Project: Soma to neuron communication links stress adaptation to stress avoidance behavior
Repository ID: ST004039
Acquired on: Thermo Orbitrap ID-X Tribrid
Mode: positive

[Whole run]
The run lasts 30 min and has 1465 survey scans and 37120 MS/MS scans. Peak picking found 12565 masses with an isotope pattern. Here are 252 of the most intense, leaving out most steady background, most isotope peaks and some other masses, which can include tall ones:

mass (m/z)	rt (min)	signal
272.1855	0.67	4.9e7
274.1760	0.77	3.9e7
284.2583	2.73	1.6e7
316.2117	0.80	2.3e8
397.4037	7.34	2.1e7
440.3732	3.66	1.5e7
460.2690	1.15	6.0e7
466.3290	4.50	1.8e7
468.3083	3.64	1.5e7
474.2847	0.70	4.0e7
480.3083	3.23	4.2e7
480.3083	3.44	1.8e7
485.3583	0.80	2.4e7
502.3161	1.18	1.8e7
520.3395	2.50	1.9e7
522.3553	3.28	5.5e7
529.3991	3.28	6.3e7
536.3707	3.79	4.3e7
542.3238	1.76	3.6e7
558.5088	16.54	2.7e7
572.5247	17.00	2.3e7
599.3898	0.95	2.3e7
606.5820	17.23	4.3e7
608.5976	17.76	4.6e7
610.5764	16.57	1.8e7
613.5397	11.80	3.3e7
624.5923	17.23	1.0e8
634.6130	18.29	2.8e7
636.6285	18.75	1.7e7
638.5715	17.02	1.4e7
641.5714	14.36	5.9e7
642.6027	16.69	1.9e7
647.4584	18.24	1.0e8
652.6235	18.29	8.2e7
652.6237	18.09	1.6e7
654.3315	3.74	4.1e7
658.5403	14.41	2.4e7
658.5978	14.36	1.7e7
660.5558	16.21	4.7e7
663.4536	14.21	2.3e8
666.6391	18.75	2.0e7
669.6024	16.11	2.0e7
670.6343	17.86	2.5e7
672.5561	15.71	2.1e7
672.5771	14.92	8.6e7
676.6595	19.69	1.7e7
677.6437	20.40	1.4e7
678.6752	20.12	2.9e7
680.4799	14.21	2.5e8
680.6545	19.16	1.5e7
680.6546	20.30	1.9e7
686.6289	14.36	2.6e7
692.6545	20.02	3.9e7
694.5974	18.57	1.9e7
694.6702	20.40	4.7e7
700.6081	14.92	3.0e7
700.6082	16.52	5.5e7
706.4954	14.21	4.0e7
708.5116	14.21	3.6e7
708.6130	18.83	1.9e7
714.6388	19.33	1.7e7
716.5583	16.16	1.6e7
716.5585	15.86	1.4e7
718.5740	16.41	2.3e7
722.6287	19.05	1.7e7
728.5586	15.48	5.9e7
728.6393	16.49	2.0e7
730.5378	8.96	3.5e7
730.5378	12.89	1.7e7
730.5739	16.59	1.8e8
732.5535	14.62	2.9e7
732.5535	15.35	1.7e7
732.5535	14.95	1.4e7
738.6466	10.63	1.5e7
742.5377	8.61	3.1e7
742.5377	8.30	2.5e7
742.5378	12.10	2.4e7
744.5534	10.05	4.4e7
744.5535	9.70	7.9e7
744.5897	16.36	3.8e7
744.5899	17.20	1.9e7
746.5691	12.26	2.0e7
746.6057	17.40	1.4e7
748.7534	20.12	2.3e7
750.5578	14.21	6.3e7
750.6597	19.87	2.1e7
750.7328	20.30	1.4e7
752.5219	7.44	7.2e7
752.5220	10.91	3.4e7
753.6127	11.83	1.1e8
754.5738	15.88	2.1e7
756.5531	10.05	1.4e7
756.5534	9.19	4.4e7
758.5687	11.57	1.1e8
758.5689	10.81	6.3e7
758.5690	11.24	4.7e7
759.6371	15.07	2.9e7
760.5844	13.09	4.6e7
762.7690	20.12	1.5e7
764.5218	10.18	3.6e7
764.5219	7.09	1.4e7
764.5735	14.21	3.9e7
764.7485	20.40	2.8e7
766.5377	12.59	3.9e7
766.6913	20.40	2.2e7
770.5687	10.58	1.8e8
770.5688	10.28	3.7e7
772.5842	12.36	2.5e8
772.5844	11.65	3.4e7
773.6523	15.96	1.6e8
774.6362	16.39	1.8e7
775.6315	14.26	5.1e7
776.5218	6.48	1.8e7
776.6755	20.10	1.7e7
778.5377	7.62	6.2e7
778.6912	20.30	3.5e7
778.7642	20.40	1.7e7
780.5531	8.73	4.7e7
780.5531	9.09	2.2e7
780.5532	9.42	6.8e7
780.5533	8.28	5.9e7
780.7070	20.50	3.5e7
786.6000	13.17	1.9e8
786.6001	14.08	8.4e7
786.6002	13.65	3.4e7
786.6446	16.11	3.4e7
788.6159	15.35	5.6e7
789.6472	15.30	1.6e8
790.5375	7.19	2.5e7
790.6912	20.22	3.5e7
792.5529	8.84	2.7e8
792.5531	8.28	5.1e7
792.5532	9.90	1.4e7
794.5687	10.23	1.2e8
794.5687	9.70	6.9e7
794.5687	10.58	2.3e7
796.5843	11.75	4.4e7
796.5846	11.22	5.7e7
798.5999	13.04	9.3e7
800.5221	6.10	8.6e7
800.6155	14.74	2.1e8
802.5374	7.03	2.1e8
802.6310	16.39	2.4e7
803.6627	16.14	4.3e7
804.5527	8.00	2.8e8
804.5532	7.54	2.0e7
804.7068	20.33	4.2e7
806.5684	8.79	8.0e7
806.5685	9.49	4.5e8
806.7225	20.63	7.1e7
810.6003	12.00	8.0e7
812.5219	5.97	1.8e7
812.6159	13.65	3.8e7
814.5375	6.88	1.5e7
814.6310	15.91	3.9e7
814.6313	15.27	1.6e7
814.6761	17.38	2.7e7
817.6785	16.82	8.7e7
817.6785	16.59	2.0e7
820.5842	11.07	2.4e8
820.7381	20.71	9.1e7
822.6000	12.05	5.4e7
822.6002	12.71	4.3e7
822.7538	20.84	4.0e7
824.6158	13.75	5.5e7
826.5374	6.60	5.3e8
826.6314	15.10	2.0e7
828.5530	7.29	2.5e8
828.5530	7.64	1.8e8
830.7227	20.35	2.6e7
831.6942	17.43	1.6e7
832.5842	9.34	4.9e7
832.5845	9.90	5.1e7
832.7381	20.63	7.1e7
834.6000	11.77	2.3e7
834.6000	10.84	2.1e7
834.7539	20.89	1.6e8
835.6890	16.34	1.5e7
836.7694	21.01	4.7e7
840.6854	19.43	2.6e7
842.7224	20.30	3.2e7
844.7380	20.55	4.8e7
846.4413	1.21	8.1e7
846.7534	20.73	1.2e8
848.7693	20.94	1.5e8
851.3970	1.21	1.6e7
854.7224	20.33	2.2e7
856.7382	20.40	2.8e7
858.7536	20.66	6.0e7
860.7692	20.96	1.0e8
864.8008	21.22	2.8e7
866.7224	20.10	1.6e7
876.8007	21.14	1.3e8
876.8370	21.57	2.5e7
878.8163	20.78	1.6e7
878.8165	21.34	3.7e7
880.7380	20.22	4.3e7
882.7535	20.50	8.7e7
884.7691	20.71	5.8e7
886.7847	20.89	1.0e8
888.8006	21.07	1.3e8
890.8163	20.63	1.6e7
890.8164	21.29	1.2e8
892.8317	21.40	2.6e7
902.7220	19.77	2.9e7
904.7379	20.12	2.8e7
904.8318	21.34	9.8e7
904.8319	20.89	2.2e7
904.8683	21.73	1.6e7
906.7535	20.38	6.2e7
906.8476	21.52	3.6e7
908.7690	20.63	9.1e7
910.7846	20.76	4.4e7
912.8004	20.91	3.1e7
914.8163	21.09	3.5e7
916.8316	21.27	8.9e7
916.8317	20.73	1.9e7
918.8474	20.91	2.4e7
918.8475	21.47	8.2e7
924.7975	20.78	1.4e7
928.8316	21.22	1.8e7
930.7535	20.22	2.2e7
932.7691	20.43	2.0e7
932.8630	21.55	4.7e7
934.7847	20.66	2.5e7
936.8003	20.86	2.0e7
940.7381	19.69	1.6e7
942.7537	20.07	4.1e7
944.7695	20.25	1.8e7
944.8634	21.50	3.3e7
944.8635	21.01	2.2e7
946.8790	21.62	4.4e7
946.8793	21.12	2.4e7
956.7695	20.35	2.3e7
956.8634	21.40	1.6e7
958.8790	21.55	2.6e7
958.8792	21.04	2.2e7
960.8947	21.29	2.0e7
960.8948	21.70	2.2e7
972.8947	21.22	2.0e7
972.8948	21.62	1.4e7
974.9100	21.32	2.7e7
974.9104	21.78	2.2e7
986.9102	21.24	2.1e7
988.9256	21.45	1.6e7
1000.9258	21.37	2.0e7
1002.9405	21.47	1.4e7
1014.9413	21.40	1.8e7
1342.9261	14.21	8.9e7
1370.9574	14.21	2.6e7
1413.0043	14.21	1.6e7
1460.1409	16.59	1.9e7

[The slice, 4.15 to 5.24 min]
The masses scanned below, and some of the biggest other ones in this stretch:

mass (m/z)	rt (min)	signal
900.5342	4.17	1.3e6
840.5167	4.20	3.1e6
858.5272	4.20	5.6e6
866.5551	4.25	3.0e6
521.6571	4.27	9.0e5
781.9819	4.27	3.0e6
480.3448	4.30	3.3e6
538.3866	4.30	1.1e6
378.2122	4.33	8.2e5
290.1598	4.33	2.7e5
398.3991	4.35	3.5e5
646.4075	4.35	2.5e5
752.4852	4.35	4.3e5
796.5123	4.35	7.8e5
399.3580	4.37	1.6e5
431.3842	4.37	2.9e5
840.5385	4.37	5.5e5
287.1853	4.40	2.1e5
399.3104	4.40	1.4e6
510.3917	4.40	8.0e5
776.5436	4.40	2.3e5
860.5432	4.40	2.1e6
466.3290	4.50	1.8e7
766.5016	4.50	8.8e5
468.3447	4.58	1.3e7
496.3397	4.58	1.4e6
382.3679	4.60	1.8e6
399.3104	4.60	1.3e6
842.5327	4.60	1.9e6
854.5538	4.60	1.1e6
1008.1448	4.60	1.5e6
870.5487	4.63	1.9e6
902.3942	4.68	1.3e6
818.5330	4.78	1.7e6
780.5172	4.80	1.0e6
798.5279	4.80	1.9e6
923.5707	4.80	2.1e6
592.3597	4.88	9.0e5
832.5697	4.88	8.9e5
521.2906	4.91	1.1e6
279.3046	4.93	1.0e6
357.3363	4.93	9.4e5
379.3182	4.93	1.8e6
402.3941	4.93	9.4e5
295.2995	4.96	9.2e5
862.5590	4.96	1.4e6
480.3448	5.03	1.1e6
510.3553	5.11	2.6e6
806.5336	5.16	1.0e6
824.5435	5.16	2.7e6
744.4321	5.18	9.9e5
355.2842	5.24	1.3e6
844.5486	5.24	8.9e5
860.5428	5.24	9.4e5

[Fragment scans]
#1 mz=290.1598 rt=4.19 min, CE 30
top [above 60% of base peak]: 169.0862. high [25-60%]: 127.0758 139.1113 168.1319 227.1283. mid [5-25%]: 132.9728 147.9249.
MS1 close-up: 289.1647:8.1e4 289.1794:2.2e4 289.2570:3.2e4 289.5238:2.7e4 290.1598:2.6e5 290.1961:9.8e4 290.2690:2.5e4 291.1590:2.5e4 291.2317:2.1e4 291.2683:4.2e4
C13H24NO6+; most likely C13H20O6 as [M+NH4]+. No structure assigned.
Peak assignments:
  m/z 127.0758 C7H11O2+ loss of C6H13NO4
  m/z 139.1113 C9H15O+ loss of C4H9NO5
  m/z 169.0862 C9H13O3+ loss of C4H11NO3

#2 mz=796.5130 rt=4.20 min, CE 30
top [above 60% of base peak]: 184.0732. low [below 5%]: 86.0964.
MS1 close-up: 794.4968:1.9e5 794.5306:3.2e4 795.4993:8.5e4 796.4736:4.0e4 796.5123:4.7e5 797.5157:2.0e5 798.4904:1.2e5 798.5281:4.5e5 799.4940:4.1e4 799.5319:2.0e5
Tentatively the lipid PS 37:5 (C43H74NO10P, [M+H]+).
Peak assignments:
  m/z 184.0732 C5H15NO4P+

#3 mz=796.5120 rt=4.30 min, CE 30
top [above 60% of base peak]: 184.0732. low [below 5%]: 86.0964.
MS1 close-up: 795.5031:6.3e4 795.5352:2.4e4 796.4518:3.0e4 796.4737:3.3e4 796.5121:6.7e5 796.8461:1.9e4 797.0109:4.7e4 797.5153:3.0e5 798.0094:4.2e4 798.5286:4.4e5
Ion formula C43H75NO10P+; adduct and structure open. Likely class: Glycerophospholipids.
Peak assignments:
  m/z 184.0732 C5H15NO4P+
Structure candidates for C43H75NO10P [M]+, most likely first:
  CCCc1cc(C)c(CCCCCCCCC(=O)OCC(COP(=O)(O)OCC[N+](C)(C)C)OC(=O)CCCCCCCCc2oc(CCC)c(C)c2C)o1 (in silico) (6%)
  CCCc1cc(C)c(CCCCCCCCC(=O)OC(COC(=O)CCCCCCCCc2oc(CCC)c(C)c2C)COP(=O)(O)OCC[N+](C)(C)C)o1 (in silico) (5%)
  not listed (89%)

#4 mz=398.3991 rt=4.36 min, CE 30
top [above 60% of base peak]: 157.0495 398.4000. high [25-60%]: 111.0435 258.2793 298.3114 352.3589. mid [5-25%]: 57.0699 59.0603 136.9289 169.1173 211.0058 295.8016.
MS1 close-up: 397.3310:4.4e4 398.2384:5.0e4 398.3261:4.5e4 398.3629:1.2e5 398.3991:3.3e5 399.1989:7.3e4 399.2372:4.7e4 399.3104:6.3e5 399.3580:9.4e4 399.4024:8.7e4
Low-mass fragments fit 157.0495 C7H9O4+, 111.0435 C6H7O2+, 59.0603 C2H7N2+, 57.0699 C4H9+. The spectrum may be mixed.

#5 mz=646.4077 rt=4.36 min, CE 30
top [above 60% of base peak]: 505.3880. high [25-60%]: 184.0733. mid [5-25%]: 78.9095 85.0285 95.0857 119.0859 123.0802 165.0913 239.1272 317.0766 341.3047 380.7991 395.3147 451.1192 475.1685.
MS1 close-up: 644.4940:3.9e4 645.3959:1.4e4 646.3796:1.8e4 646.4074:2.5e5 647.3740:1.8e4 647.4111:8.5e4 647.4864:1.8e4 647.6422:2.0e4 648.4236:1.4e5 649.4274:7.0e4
Tentative composition C33H61NO9P+. Likely class: Glycerophospholipids.
Peak assignments:
  m/z 85.0285 C4H5O2+
  m/z 95.0857 C7H11+
  m/z 119.0859 C9H11+
  m/z 123.0802 C8H11O+
  m/z 165.0913 C10H13O2+
  m/z 184.0733 C5H15NO4P+
  m/z 239.1272 C13H19O4+
  m/z 341.3047 C21H41O3+
  m/z 395.3147 C24H43O4+
  m/z 505.3880 C31H53O5+ loss of C2H8NO4P

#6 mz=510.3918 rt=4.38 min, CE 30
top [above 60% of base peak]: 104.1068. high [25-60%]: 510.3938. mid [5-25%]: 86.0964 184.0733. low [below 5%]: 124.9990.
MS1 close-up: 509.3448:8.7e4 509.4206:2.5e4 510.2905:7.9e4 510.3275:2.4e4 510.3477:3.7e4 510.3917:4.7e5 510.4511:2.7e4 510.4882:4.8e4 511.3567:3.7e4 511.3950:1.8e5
LPC O-18:0, C26H56NO6P, [M+H]+ (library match).
Peak assignments:
  m/z 86.0964 C5H12N+
  m/z 104.1068 C5H14NO+
  m/z 124.9990 C2H6O4P+
  m/z 184.0733 C5H15NO4P+
  m/z 510.3938 precursor

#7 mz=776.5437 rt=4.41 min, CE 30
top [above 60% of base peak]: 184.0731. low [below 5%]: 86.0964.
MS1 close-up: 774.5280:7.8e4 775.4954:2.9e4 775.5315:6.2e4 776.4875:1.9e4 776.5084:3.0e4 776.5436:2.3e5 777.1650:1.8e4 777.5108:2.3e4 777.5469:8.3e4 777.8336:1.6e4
Tentatively the lipid PS 35:1 (C41H78NO10P, [M+H]+).
Peak assignments:
  m/z 184.0731 C5H15NO4P+

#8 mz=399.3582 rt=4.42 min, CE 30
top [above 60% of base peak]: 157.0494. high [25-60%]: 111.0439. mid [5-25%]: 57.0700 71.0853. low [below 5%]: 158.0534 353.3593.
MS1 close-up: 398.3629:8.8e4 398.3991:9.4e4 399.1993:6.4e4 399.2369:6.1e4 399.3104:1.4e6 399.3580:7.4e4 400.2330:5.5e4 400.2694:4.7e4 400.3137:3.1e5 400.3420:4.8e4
Low-mass fragments fit 157.0494 C7H9O4+, 111.0439 C6H7O2+, 71.0853 C5H11+, 57.0700 C4H9+. The spectrum may be mixed.

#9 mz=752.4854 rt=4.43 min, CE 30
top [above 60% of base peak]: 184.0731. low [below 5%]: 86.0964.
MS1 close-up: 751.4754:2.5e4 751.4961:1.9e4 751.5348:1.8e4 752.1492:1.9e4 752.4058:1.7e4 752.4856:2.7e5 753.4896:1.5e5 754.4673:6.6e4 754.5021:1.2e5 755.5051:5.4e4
Tentative composition C41H71NO9P+. This ion alone may not settle the call.
Peak assignments:
  m/z 86.0964 C5H12N+
  m/z 184.0731 C5H15NO4P+

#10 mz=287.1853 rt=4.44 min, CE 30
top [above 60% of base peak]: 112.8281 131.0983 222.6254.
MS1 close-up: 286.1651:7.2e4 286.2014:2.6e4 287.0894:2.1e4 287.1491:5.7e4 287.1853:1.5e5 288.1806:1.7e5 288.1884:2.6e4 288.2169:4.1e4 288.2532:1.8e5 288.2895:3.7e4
Tentative composition C15H27O5+. This ion alone may not settle the call. Some main peaks are unassigned, so the spectrum may be mixed.

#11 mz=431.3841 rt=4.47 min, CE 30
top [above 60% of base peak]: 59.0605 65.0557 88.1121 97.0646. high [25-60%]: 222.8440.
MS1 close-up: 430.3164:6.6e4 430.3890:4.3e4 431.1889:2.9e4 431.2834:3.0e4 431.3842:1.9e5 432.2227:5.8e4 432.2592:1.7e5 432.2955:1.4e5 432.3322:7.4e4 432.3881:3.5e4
Tentative composition C24H51N2O4+.
Peak assignments:
  m/z 59.0605 C2H7N2+
  m/z 88.1121 C5H14N+
  m/z 97.0646 C6H9O+

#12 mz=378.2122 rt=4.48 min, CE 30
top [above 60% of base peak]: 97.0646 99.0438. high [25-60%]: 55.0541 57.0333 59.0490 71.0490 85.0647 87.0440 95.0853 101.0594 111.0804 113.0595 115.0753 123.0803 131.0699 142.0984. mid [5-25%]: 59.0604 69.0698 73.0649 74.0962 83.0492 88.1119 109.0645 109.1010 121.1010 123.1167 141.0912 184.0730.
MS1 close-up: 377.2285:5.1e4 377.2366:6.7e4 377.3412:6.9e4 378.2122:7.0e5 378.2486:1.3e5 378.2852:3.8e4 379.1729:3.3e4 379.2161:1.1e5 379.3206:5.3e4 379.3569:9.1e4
Ion formula C17H32NO8+; adduct and structure open.
Peak assignments:
  m/z 55.0541 C4H7+
  m/z 57.0333 C3H5O+
  m/z 59.0490 C3H7O+
  m/z 69.0698 C5H9+
  m/z 71.0490 C4H7O+
  m/z 73.0649 C4H9O+
  m/z 83.0492 C5H7O+
  m/z 85.0647 C5H9O+
  m/z 87.0440 C4H7O2+
  m/z 95.0853 C7H11+
  m/z 97.0646 C6H9O+
  m/z 99.0438 C5H7O2+
  m/z 101.0594 C5H9O2+
  m/z 109.0645 C7H9O+
  m/z 109.1010 C8H13+
  m/z 111.0804 C7H11O+
  m/z 113.0595 C6H9O2+
  m/z 115.0753 C6H11O2+
  m/z 121.1010 C9H13+
  m/z 123.0803 C8H11O+
  m/z 123.1167 C9H15+
  m/z 131.0699 C6H11O3+
  m/z 141.0912 C8H13O2+

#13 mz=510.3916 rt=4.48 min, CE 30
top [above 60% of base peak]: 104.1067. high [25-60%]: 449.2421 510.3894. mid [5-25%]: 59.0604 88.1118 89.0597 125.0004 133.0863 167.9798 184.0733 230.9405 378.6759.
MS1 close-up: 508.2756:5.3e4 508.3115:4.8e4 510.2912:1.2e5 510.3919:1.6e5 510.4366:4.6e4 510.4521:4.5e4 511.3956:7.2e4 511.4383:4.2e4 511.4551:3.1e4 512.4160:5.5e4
Tentatively the lipid LPC O-18:0 (C26H56NO6P, [M+H]+). The spectrum may be mixed.
Peak assignments:
  m/z 88.1118 C5H14N+
  m/z 104.1067 C5H14NO+
  m/z 125.0004 C2H6O4P+
  m/z 184.0733 C5H15NO4P+
  m/z 510.3894 precursor

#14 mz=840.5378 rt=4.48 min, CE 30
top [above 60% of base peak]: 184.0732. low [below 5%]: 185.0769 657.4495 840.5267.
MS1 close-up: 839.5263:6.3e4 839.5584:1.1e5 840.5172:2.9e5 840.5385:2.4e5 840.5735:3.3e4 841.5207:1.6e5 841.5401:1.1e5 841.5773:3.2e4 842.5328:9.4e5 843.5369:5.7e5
Tentative composition C45H79NO11P+. This ion alone may not settle the call. The spectrum may be mixed.
Peak assignments:
  m/z 184.0732 C5H15NO4P+
  m/z 657.4495 C43H61O5+
  m/z 840.5267 precursor

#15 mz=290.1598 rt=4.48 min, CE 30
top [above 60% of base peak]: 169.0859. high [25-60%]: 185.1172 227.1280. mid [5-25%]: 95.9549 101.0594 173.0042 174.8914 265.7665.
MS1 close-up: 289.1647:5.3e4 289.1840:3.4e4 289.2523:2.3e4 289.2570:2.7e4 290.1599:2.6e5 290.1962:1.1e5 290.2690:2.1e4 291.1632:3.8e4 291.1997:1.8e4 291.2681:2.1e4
Tentative composition C13H24NO6+.
Peak assignments:
  m/z 101.0594 C5H9O2+ loss of C8H15NO4
  m/z 169.0859 C9H13O3+ loss of C4H11NO3
  m/z 185.1172 C10H17O3+ loss of C3H7NO3
  m/z 227.1280 C12H19O4+ loss of CH5NO2
Structure candidates for C13H23NO6 [M+H]+, most likely first:
  diethyl 2-[(2S)-4-methyl-1-nitropentan-2-yl]propanedioate, CCOC(=O)C(C(=O)OCC)C(CC(C)C)C[N+](=O)[O-] (20%)
  not listed (80%)

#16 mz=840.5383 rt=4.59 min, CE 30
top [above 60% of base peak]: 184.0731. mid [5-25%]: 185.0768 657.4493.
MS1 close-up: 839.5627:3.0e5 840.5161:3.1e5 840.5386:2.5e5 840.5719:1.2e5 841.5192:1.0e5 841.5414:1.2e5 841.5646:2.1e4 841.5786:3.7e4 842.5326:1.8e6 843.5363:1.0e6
Tentative composition C45H79NO11P+. This ion alone may not settle the call. The spectrum may be mixed.
Peak assignments:
  m/z 184.0731 C5H15NO4P+

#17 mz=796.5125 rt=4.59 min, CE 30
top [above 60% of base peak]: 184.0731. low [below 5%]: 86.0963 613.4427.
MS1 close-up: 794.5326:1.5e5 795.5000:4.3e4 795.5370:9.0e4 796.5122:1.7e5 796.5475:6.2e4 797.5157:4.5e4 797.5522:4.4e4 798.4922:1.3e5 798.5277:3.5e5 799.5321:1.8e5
Ion formula C43H75NO10P+; adduct and structure open. Likely class: Glycerophospholipids.
Peak assignments:
  m/z 184.0731 C5H15NO4P+
  m/z 613.4427 C31H66O9P+ loss of C12H9NO
Structure candidates for C43H75NO10P [M]+, most likely first:
  CCCc1cc(C)c(CCCCCCCCC(=O)OCC(COP(=O)(O)OCC[N+](C)(C)C)OC(=O)CCCCCCCCc2oc(CCC)c(C)c2C)o1 (in silico) (6%)
  CCCc1cc(C)c(CCCCCCCCC(=O)OC(COC(=O)CCCCCCCCc2oc(CCC)c(C)c2C)COP(=O)(O)OCC[N+](C)(C)C)o1 (in silico) (5%)
  not listed (89%)

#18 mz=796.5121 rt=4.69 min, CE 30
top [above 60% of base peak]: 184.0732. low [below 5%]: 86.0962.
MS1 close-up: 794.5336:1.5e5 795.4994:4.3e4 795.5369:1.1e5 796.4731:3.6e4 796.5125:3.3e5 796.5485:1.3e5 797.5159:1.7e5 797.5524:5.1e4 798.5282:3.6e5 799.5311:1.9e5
Ion formula C43H75NO10P+; adduct and structure open.
Peak assignments:
  m/z 184.0732 C5H15NO4P+
Structure candidates for C43H75NO10P [M]+, most likely first:
  CCCc1cc(C)c(CCCCCCCCC(=O)OCC(COP(=O)(O)OCC[N+](C)(C)C)OC(=O)CCCCCCCCc2oc(CCC)c(C)c2C)o1 (in silico) (6%)
  CCCc1cc(C)c(CCCCCCCCC(=O)OC(COC(=O)CCCCCCCCc2oc(CCC)c(C)c2C)COP(=O)(O)OCC[N+](C)(C)C)o1 (in silico) (5%)
  not listed (89%)

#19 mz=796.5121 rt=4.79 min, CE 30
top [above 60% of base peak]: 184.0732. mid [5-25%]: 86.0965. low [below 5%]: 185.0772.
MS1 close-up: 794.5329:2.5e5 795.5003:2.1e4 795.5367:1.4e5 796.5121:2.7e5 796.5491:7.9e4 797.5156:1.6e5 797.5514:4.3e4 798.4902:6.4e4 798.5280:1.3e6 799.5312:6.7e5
Ion formula C43H75NO10P+; adduct and structure open.
Peak assignments:
  m/z 86.0965 C5H12N+
  m/z 184.0732 C5H15NO4P+
Structure candidates for C43H75NO10P [M]+, most likely first:
  CCCc1cc(C)c(CCCCCCCCC(=O)OCC(COP(=O)(O)OCC[N+](C)(C)C)OC(=O)CCCCCCCCc2oc(CCC)c(C)c2C)o1 (in silico) (6%)
  CCCc1cc(C)c(CCCCCCCCC(=O)OC(COC(=O)CCCCCCCCc2oc(CCC)c(C)c2C)COP(=O)(O)OCC[N+](C)(C)C)o1 (in silico) (5%)
  not listed (89%)

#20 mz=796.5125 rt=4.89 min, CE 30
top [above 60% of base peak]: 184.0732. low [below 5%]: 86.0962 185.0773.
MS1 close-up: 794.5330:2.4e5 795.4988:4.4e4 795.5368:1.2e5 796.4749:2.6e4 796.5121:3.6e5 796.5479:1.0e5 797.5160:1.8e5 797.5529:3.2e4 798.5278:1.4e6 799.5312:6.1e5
Ion formula C43H75NO10P+; adduct and structure open.
Peak assignments:
  m/z 86.0962 C5H12N+
  m/z 184.0732 C5H15NO4P+
Structure candidates for C43H75NO10P [M]+, most likely first:
  CCCc1cc(C)c(CCCCCCCCC(=O)OCC(COP(=O)(O)OCC[N+](C)(C)C)OC(=O)CCCCCCCCc2oc(CCC)c(C)c2C)o1 (in silico) (6%)
  CCCc1cc(C)c(CCCCCCCCC(=O)OC(COC(=O)CCCCCCCCc2oc(CCC)c(C)c2C)COP(=O)(O)OCC[N+](C)(C)C)o1 (in silico) (5%)
  not listed (89%)

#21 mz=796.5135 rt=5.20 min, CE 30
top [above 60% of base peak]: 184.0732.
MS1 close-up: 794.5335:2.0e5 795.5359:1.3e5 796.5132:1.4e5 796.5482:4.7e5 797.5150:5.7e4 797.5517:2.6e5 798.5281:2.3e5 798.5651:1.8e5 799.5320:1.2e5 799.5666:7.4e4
Ion formula C43H75NO10P+; adduct and structure open.
Peak assignments:
  m/z 184.0732 C5H15NO4P+
Structure candidates for C43H75NO10P [M]+, most likely first:
  CCCc1cc(C)c(CCCCCCCCC(=O)OCC(COP(=O)(O)OCC[N+](C)(C)C)OC(=O)CCCCCCCCc2oc(CCC)c(C)c2C)o1 (in silico) (6%)
  CCCc1cc(C)c(CCCCCCCCC(=O)OC(COC(=O)CCCCCCCCc2oc(CCC)c(C)c2C)COP(=O)(O)OCC[N+](C)(C)C)o1 (in silico) (5%)
  not listed (89%)

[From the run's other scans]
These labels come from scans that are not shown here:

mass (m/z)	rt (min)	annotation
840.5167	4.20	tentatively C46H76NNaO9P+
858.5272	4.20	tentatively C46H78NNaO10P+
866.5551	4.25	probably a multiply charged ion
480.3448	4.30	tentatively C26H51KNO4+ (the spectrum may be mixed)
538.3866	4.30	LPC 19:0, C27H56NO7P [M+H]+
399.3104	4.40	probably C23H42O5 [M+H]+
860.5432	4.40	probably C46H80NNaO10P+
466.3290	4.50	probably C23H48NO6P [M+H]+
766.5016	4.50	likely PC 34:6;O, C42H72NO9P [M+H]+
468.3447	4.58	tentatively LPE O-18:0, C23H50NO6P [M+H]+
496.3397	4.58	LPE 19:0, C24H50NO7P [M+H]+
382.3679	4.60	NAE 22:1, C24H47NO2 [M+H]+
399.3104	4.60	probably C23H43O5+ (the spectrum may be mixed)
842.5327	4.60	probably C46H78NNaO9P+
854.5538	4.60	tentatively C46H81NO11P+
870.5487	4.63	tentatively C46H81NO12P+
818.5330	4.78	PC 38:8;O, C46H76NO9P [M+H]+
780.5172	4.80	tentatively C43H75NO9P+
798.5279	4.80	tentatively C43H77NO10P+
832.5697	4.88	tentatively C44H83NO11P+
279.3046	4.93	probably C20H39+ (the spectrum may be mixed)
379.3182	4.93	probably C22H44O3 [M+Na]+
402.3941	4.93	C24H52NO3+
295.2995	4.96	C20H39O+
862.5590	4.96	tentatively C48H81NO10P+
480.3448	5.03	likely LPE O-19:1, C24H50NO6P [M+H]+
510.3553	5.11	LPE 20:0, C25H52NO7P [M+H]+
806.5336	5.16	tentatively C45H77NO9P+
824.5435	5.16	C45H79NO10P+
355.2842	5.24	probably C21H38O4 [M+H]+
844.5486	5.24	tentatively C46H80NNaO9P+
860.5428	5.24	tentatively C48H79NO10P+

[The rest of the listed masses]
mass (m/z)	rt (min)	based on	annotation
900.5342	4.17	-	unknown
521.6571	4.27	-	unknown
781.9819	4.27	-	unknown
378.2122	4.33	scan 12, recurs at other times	C17H32NO8+ (perhaps background, or a peak's tail)
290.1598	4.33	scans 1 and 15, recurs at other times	probably C13H20O6 [M+NH4]+ (perhaps background, or a peak's tail)
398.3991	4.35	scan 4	unknown
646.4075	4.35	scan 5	tentatively C33H61NO9P+
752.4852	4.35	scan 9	tentatively C41H71NO9P+
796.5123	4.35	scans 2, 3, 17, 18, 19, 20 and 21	tentatively PS 37:5, C43H74NO10P [M+H]+
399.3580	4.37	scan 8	unknown
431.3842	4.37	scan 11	tentatively C24H51N2O4+
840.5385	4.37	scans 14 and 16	tentatively C45H79NO11P+ (the spectrum may be mixed)
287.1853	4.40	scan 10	tentatively C15H27O5+ (the spectrum may be mixed)
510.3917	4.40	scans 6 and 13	putatively LPC O-18:0, C26H56NO6P [M+H]+
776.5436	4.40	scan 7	tentatively PS 35:1, C41H78NO10P [M+H]+
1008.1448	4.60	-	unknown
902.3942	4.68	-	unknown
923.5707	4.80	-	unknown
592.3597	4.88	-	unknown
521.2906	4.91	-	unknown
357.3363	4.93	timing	probably [M+H]+ of the molecule that gives 379.3182 (C22H44O3)
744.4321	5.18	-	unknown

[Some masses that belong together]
- At 4.93 min, 2 masses probably come from one molecule, C22H44O3: 379.3182 [M+Na]+ and 357.3363 [M+H]+.